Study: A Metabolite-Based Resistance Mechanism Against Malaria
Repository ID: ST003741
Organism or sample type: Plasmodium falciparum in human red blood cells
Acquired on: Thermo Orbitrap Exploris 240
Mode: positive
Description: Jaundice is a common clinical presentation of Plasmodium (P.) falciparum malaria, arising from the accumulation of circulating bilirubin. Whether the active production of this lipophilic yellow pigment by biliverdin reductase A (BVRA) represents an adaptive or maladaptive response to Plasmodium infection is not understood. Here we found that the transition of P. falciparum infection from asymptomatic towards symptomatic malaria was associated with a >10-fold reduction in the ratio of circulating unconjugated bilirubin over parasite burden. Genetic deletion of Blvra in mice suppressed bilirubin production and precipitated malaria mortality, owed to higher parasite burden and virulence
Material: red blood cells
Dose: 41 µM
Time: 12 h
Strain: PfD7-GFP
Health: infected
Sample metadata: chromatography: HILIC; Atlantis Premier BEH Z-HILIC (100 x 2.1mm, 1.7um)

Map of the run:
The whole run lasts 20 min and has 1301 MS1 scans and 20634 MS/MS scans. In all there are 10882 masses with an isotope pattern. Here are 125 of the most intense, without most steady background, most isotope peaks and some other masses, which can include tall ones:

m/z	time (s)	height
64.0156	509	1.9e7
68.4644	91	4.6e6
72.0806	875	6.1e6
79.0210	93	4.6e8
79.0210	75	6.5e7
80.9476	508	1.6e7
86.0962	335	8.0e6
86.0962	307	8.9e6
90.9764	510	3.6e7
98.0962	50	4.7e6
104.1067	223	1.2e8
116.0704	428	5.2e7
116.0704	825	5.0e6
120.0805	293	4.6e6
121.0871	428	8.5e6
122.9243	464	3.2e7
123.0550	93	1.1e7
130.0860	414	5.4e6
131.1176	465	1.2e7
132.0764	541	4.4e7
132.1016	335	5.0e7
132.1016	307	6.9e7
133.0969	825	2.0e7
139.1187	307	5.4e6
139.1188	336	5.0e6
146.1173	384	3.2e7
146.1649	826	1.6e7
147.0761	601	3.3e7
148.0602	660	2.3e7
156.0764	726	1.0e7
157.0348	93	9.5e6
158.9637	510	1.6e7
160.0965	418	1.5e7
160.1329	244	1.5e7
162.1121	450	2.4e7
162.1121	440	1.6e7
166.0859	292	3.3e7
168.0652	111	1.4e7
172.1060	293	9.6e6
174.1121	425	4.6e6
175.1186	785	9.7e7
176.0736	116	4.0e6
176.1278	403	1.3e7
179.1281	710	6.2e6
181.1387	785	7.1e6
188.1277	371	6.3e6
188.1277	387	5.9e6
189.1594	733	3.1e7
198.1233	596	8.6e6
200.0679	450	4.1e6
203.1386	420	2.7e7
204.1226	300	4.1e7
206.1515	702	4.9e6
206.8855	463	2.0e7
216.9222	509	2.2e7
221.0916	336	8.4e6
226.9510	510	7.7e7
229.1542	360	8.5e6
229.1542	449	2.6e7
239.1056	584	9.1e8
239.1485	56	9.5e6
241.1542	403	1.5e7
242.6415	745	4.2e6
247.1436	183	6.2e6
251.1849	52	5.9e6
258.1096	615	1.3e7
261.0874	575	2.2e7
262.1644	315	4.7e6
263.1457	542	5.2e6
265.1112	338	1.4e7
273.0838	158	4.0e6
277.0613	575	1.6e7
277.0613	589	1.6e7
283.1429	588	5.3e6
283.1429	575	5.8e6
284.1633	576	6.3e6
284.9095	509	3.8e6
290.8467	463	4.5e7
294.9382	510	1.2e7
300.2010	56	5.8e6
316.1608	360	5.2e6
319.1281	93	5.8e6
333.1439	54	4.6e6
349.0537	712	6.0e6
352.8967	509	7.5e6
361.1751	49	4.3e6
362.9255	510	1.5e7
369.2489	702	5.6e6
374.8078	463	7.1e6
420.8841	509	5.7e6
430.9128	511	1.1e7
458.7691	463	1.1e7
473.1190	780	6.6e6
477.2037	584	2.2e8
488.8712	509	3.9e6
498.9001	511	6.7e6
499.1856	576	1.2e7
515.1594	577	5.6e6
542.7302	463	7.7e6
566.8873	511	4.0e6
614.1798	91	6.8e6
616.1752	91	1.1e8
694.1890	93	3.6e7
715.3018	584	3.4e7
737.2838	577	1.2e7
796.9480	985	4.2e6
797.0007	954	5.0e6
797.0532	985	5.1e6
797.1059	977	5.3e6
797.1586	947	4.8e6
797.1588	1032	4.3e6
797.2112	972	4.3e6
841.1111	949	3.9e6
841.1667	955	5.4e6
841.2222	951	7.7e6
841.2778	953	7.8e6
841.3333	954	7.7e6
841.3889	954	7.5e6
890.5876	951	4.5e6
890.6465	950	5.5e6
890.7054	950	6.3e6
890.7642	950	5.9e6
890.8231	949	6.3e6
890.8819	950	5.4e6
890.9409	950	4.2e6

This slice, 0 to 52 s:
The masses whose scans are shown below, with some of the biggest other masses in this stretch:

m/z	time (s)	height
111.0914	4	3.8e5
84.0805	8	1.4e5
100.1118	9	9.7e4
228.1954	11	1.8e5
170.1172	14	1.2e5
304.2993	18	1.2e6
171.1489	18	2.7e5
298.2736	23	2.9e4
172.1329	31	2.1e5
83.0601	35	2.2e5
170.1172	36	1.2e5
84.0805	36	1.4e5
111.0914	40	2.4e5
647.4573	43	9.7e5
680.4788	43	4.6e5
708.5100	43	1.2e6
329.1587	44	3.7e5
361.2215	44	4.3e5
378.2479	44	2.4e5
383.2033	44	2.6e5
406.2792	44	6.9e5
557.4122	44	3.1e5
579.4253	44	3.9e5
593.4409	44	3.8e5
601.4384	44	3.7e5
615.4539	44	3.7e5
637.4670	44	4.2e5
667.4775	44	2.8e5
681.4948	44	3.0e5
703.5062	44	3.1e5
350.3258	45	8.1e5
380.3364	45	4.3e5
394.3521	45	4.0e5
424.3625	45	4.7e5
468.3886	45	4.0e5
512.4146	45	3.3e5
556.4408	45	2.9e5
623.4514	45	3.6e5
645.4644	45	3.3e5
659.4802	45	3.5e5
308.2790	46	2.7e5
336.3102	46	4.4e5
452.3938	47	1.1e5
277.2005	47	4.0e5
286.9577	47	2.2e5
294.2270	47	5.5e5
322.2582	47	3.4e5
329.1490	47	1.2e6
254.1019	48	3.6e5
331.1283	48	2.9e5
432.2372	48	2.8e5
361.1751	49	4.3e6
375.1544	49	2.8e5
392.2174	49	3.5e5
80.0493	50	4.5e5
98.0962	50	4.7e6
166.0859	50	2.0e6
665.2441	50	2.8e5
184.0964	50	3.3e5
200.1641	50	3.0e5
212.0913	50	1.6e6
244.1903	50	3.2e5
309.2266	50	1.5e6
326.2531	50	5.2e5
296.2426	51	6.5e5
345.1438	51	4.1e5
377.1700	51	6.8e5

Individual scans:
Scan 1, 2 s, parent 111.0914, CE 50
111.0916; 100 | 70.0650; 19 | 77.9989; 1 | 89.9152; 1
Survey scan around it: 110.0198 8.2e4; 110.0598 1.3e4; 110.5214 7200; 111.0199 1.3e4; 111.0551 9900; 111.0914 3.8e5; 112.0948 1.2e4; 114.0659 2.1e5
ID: Ion formula C6H11N2+; adduct and structure open. (p = 0.99).
Peak formulas, by exact mass:
- m/z 70.0650 C4H8N+ (loss of C2H3N)
- m/z 111.0916 C6H11N2+ (precursor)

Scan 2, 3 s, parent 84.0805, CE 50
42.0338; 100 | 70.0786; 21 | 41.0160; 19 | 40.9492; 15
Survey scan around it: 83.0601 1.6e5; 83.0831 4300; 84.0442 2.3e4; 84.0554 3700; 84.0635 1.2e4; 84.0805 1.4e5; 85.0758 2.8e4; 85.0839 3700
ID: Ion formula C5H10N+; adduct and structure open. (p = 1.00).
Peak formulas, by exact mass:
- m/z 42.0338 C2H4N+ (loss of C3H6)

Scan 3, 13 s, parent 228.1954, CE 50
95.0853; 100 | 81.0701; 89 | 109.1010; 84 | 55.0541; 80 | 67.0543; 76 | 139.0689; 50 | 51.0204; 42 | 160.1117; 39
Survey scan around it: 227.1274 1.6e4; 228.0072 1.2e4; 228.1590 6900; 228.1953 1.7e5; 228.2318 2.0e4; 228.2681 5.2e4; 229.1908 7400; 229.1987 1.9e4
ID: Ion formula C13H26NO2+; adduct and structure open. (p = 1.00).
Peak formulas, by exact mass:
- m/z 55.0541 C4H7+ (loss of C9H19NO2)
- m/z 67.0543 C5H7+ (loss of C8H19NO2)
- m/z 81.0701 C6H9+ (loss of C7H17NO2)
- m/z 95.0853 C7H11+ (loss of C6H15NO2)
- m/z 109.1010 C8H13+ (loss of C5H13NO2)

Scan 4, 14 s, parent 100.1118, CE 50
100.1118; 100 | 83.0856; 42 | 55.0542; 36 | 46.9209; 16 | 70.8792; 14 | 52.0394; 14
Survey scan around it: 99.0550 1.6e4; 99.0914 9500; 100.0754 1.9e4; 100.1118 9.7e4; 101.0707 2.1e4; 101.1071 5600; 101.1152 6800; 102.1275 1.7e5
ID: Ion formula C6H14N+; adduct and structure open. (p = 1.00).
Peak formulas, by exact mass:
- m/z 55.0542 C4H7+ (loss of C2H7N)
- m/z 83.0856 C6H11+ (loss of NH3)
- m/z 100.1118 C6H14N+ (precursor)

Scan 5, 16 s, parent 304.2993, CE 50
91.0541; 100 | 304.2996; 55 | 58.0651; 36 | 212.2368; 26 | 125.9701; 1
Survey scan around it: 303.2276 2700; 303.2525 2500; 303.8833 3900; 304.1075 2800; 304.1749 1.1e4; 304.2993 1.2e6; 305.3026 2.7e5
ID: Benzododecinium, CCCCCCCCCCCC[N+](C)(C)Cc1ccccc1 or a close isomer (C21H38N, [M]+). (p = 0.97). Likely class: Benzene and substituted derivatives.
Peak formulas, by exact mass:
- m/z 58.0651 C3H8N+
- m/z 91.0541 C7H7+
- m/z 212.2368 C14H30N+ (loss of C7H8)
- m/z 304.2996 C21H38N+ (precursor)

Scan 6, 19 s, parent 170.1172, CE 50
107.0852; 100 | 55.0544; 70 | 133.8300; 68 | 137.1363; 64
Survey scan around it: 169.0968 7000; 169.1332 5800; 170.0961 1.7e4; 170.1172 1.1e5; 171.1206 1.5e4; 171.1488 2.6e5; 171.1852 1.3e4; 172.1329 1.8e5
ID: Ion formula C9H16NO2+; adduct and structure open. (p = 0.99).
Peak formulas, by exact mass:
- m/z 55.0544 C4H7+ (loss of C5H9NO2)
- m/z 107.0852 C8H11+ (loss of CH5NO2)

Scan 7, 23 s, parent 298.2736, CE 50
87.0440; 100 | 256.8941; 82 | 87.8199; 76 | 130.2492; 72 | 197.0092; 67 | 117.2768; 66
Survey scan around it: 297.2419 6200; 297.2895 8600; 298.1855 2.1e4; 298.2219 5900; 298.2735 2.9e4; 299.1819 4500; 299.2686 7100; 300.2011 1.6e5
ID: Ion formula probably C18H36NO2+. Some main peaks are unassigned, so the spectrum may be mixed. The spectrum may be mixed.

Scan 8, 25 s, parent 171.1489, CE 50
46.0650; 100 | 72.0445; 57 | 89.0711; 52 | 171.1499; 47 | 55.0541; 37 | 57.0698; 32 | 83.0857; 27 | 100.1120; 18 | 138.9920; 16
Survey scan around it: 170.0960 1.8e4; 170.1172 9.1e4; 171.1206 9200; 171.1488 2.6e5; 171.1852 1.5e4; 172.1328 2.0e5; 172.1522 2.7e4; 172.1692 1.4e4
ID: [M+H]+ of C9H18N2O: 3-Cyclohexyl-1,1-dimethylurea, CN(C)C(=O)NC1CCCCC1. (p = 0.91).
Peak formulas, by exact mass:
- m/z 46.0650 C2H8N+ (loss of C7H11NO)
- m/z 55.0541 C4H7+ (loss of C5H12N2O)
- m/z 57.0698 C4H9+ (loss of C5H10N2O)
- m/z 72.0445 C3H6NO+ (loss of C6H13N)
- m/z 83.0857 C6H11+ from *C1CCCCC1
- m/z 89.0711 C3H9N2O+ (loss of C6H10)
- m/z 100.1120 C6H14N+ from *NC1CCCCC1
- m/z 171.1499 C9H19N2O+ (precursor)
Ranked candidates for C9H18N2O [M+H]+:
- 3-Cyclohexyl-1,1-dimethylurea, CN(C)C(=O)NC1CCCCC1 (0.91)
- not listed (0.09)

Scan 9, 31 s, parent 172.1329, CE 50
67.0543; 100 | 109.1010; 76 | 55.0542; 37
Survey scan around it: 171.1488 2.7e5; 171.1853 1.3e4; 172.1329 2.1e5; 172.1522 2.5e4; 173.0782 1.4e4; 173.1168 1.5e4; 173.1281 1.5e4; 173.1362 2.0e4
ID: Ion formula C9H18NO2+; adduct and structure open. (p = 1.00).
Peak formulas, by exact mass:
- m/z 55.0542 C4H7+ (loss of C5H11NO2)
- m/z 67.0543 C5H7+ (loss of C4H11NO2)
- m/z 109.1010 C8H13+ (loss of CH5NO2)

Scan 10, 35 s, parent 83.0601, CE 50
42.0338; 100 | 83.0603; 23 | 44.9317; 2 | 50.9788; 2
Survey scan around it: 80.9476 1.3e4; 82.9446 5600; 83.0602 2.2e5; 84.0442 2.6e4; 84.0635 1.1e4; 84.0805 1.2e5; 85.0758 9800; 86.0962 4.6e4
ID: Ion formula C4H7N2+; adduct and structure open. (p = 0.98).
Peak formulas, by exact mass:
- m/z 42.0338 C2H4N+ (loss of C2H3N)
- m/z 83.0603 C4H7N2+ (precursor)

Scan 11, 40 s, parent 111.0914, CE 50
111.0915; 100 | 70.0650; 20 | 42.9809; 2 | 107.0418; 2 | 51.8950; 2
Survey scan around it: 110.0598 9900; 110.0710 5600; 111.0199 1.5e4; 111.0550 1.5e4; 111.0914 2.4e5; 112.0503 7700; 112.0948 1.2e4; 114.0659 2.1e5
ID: Ion formula C6H11N2+; adduct and structure open. (p = 0.99).
Peak formulas, by exact mass:
- m/z 70.0650 C4H8N+ (loss of C2H3N)
- m/z 111.0915 C6H11N2+ (precursor)

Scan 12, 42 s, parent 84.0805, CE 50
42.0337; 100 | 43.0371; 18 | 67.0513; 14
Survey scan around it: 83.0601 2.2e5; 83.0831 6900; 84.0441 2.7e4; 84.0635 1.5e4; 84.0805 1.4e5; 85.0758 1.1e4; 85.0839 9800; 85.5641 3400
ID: Ion formula C5H10N+; adduct and structure open. May be an in-source fragment. (p = 0.97).
Peak formulas, by exact mass:
- m/z 42.0337 C2H4N+ (loss of C3H6)

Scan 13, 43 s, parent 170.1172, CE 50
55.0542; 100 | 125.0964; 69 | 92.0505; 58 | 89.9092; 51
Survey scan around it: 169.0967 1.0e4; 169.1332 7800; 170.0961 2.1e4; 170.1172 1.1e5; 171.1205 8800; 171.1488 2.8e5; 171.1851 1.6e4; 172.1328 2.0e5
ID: Ion formula C9H16NO2+; adduct and structure open. (p = 0.99).
Peak formulas, by exact mass:
- m/z 55.0542 C4H7+ (loss of C5H9NO2)
- m/z 125.0964 C8H13O+ (loss of CH3NO)

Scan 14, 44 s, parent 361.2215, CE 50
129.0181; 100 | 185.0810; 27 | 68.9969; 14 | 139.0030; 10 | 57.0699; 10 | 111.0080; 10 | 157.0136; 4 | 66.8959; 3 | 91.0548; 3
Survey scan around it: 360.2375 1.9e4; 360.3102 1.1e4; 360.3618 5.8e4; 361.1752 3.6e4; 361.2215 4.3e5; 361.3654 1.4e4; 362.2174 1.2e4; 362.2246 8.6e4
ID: [M+H]+ of Tributyl citrate (C18H32O7); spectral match. CCCCOC(=O)CC(O)(CC(=O)OCCCC)C(=O)OCCCC.
Peak formulas, by exact mass:
- m/z 57.0699 C4H9+ from *CCCC
- m/z 68.9969 C3HO2+
- m/z 111.0080 C5H3O3+
- m/z 129.0181 C5H5O4+
- m/z 157.0136 C6H5O5+
- m/z 185.0810 C9H13O4+ (loss of C9H20O3)

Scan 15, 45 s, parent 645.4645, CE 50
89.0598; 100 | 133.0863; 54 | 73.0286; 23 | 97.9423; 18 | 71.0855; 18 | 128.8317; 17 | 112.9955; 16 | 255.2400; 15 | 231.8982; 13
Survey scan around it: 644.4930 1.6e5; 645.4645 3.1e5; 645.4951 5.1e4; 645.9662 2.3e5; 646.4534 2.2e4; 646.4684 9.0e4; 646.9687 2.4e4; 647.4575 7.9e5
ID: Low-mass fragments fit 89.0598 C4H9O2+, 73.0286 C3H5O2+, 71.0855 C5H11+. Often a marker: 89.0598 (polyethylene glycol unit); isomers are possible. No confident formula. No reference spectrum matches.

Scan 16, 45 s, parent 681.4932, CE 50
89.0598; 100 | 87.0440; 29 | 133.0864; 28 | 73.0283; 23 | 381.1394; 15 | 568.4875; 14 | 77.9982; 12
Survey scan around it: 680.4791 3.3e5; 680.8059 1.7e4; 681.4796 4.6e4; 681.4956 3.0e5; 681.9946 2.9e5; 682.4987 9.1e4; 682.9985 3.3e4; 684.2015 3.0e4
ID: Low-mass fragments fit 89.0598 C4H9O2+, 87.0440 C4H7O2+, 73.0283 C3H5O2+. Often a marker: 89.0598 (polyethylene glycol unit); isomers are possible. No confident formula. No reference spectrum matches.

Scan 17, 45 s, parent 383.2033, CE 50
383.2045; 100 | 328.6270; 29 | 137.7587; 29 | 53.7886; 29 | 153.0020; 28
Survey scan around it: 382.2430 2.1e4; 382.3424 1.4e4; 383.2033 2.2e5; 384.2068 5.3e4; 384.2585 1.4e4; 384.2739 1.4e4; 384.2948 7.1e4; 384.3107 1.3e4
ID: Comes out with scan 14, and together they fit one molecule, C18H32O7, as [M+H]+ there and [M+Na]+ here. So this ion is probably C18H32NaO7+.

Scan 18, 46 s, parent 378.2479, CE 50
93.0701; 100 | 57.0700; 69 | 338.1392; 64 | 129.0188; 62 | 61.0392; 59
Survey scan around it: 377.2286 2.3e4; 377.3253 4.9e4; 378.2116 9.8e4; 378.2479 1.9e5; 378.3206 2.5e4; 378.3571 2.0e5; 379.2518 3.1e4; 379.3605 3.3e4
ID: Appears at about the same time as scan 14, and together they fit one molecule, C18H32O7, as [M+H]+ there and [M+NH4]+ here. So this ion is probably C18H36NO7+.
Peak formulas, by exact mass:
- m/z 57.0700 C4H9+
- m/z 93.0701 C7H9+
- m/z 129.0188 C5H5O4+
Ranked candidates for C18H32O7 [M+NH4]+:
- Tributyl citrate, CCCCOC(=O)CC(O)(CC(=O)OCCCC)C(=O)OCCCC (0.34)
- not listed (0.66)

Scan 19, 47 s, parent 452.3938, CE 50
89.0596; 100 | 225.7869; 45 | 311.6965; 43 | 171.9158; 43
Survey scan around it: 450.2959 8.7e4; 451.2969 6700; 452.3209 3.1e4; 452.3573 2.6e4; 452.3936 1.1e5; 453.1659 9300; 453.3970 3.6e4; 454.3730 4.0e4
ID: Ion formula C24H54NO6+; adduct and structure open. This scan alone may not settle the call. Some main peaks are unassigned, so the spectrum may be mixed.

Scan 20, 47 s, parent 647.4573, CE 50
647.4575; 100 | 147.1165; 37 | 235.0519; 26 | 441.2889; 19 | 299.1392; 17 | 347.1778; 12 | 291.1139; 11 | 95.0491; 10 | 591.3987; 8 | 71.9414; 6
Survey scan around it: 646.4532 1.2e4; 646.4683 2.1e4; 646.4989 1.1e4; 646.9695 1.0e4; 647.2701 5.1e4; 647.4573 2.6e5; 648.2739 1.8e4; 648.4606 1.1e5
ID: Tentatively Irgafos 168, CC(C)(C)c1ccc(OP(Oc2ccc(C(C)(C)C)cc2C(C)(C)C)Oc2ccc(C(C)(C)C)cc2C(C)(C)C)c(C(C)(C)C)c1 (C42H63O3P, [M+H]+). (p = 0.58). Likely class: Benzene and substituted derivatives.
Peak formulas, by exact mass:
- m/z 147.1165 C11H15+
- m/z 235.0519 C12H12O3P+
- m/z 291.1139 C16H20O3P+
- m/z 647.4575 C42H64O3P+ (precursor)
Ranked candidates for C42H63O3P [M+H]+:
- Irgafos 168, CC(C)(C)c1ccc(OP(Oc2ccc(C(C)(C)C)cc2C(C)(C)C)Oc2ccc(C(C)(C)C)cc2C(C)(C)C)c(C(C)(C)C)c1 (0.58)
- tris(3,5-ditert-butylphenyl) phosphite, CC(C)(C)c1cc(OP(Oc2cc(C(C)(C)C)cc(C(C)(C)C)c2)Oc2cc(C(C)(C)C)cc(C(C)(C)C)c2)cc(C(C)(C)C)c1 (0.03)
- tris(2,5-ditert-butylphenyl) phosphite, CC(C)(C)c1ccc(C(C)(C)C)c(OP(Oc2cc(C(C)(C)C)ccc2C(C)(C)C)Oc2cc(C(C)(C)C)ccc2C(C)(C)C)c1 (0.03)
- not listed (0.36)

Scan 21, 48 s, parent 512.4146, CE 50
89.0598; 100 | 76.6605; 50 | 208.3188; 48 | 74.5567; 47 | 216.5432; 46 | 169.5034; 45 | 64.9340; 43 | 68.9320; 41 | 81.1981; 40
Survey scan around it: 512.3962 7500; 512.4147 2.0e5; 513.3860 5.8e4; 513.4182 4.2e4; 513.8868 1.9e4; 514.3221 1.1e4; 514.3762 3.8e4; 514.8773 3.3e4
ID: Ion formula probably C26H58NO8+. Some main peaks are unassigned, so the spectrum may be mixed.

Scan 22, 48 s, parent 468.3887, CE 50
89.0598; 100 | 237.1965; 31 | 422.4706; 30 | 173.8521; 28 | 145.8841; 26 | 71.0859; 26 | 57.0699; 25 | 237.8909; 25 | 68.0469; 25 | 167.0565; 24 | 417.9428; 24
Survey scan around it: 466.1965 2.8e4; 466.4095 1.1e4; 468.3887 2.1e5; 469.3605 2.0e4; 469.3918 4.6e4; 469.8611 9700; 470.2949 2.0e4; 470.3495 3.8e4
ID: Ion formula probably C24H54NO7+. This scan alone may not settle the call.

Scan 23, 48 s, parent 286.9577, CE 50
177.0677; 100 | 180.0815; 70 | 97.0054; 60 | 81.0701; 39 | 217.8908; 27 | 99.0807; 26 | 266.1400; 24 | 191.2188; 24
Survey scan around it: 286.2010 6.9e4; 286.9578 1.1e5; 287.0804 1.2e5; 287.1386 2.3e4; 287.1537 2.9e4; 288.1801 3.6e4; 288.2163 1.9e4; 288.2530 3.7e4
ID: Ion formula C6H13Cl3O4P+; adduct and structure open. The selected precursor is its M+2 isotope peak. The spectrum may be mixed.

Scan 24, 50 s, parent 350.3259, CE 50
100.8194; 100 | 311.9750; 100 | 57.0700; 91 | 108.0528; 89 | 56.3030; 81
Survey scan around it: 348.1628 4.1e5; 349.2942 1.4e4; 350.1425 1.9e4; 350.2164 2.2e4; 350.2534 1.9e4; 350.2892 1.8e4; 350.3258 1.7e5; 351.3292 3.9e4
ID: Ion formula probably C19H44NO4+. This scan alone may not settle the call. Some main peaks are unassigned, so the spectrum may be mixed.

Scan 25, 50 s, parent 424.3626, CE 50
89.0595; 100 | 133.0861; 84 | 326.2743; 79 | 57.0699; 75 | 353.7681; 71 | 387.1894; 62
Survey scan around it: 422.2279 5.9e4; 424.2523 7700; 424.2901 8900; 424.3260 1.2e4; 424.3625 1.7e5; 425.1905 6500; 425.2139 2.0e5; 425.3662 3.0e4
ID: [M+NH4]+ of C22H46O6; a weak lead is Laureth-5, CCCCCCCCCCCCOCCOCCOCCOCCOCCO or something close to it. (p = 0.69).
Peak formulas, by exact mass:
- m/z 57.0699 C4H9+

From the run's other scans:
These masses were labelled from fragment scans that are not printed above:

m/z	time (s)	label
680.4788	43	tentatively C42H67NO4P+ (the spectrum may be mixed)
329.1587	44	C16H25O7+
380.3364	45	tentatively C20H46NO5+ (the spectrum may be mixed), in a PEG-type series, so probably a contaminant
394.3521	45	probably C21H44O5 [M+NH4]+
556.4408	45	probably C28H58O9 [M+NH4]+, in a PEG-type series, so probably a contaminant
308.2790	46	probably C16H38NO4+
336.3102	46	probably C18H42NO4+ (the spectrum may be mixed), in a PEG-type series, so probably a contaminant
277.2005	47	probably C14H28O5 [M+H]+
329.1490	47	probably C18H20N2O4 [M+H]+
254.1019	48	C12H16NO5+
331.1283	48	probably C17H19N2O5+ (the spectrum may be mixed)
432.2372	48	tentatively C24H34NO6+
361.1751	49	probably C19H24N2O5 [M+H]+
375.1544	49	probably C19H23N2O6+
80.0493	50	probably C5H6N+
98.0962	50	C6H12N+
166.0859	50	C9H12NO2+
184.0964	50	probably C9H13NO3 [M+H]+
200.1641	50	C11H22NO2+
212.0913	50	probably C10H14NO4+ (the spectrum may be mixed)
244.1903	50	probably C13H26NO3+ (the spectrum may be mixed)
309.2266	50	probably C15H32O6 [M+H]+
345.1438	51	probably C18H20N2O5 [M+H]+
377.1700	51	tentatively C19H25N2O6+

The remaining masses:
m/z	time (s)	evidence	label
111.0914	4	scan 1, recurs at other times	C6H11N2+ (perhaps background, or a peak's tail)
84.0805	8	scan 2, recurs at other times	C5H10N+ (perhaps background, or a peak's tail)
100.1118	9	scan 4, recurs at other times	C6H14N+ (perhaps background, or a peak's tail)
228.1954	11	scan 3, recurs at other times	C13H26NO2+ (perhaps background, or a peak's tail)
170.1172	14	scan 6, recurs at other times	C9H16NO2+ (perhaps background, or a peak's tail)
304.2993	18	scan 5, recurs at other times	Benzododecinium or an isomer, C21H38N [M]+, usually a lab contaminant (perhaps background, or a peak's tail)
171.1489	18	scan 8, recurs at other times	3-Cyclohexyl-1,1-dimethylurea, C9H18N2O [M+H]+ (perhaps background, or a peak's tail)
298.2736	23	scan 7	tentatively C18H36NO2+ (the spectrum may be mixed)
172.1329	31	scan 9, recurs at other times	C9H18NO2+ (perhaps background, or a peak's tail)
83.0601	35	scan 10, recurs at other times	C4H7N2+ (perhaps background, or a peak's tail)
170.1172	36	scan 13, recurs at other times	C9H16NO2+ (perhaps background, or a peak's tail)
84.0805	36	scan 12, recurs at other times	C5H10N+ (perhaps background, or a peak's tail)
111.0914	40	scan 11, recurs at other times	C6H11N2+ (perhaps background, or a peak's tail)
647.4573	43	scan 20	tentatively Irgafos 168, C42H63O3P [M+H]+, usually a lab contaminant
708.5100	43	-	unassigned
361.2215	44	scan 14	putatively Tributyl citrate, C18H32O7 [M+H]+, usually a lab contaminant
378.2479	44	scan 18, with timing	probably [M+NH4]+ of the molecule that gives 361.2215 (putatively Tributyl citrate), usually a lab contaminant
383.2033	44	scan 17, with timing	probably [M+Na]+ of the molecule that gives 361.2215 (putatively Tributyl citrate), usually a lab contaminant
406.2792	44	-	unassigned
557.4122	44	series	likely a PEG-type polymer or detergent, in a series 44.026 Da apart in neutral mass
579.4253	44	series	likely a PEG-type polymer or detergent, in a series 44.026 Da apart in neutral mass
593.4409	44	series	likely a PEG-type polymer or detergent, in a series 44.026 Da apart in neutral mass
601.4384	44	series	likely a PEG-type polymer or detergent, in a series 44.026 Da apart in neutral mass
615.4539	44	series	likely a PEG-type polymer or detergent, in a series 44.026 Da apart in neutral mass
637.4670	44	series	likely a PEG-type polymer or detergent, in a series 44.026 Da apart in neutral mass
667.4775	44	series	likely a PEG-type polymer or detergent, in a series 44.026 Da apart in neutral mass
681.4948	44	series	likely a PEG-type polymer or detergent, in a series 44.026 Da apart in neutral mass
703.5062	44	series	likely a PEG-type polymer or detergent, in a series 44.026 Da apart in neutral mass
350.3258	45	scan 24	tentatively C19H44NO4+ (the spectrum may be mixed)
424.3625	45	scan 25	tentatively Laureth-5 or an isomer, C22H46O6 [M+NH4]+, usually a lab contaminant
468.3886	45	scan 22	tentatively C24H54NO7+, in a PEG-type series, so probably a contaminant
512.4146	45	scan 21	tentatively C26H58NO8+ (the spectrum may be mixed), in a PEG-type series, so probably a contaminant
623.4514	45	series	likely a PEG-type polymer or detergent, in a series 44.026 Da apart in neutral mass
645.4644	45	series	likely a PEG-type polymer or detergent, in a series 44.026 Da apart in neutral mass
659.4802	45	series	likely a PEG-type polymer or detergent, in a series 44.026 Da apart in neutral mass
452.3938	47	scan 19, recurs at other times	probably C24H54NO6+ (the spectrum may be mixed) (perhaps background, or a peak's tail)
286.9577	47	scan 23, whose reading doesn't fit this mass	unassigned
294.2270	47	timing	probably [M+NH4]+ of the molecule that gives 277.2005 (C14H28O5)
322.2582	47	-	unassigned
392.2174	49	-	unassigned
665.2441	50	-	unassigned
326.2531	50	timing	probably [M+NH4]+ of the molecule that gives 309.2266 (C15H32O6)
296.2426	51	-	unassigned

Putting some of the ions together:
- At 44 s, 3 masses probably come from one molecule, putatively Tributyl citrate (C18H32O7), usually a lab contaminant: 361.2215 [M+H]+, 383.2033 [M+Na]+ and 378.2479 [M+NH4]+.
- At 47 s, 2 masses probably come from one molecule, C14H28O5: 277.2005 [M+H]+ and 294.2270 [M+NH4]+.
- At 50 s, 2 masses probably come from one molecule, C15H32O6: 309.2266 [M+H]+ and 326.2531 [M+NH4]+.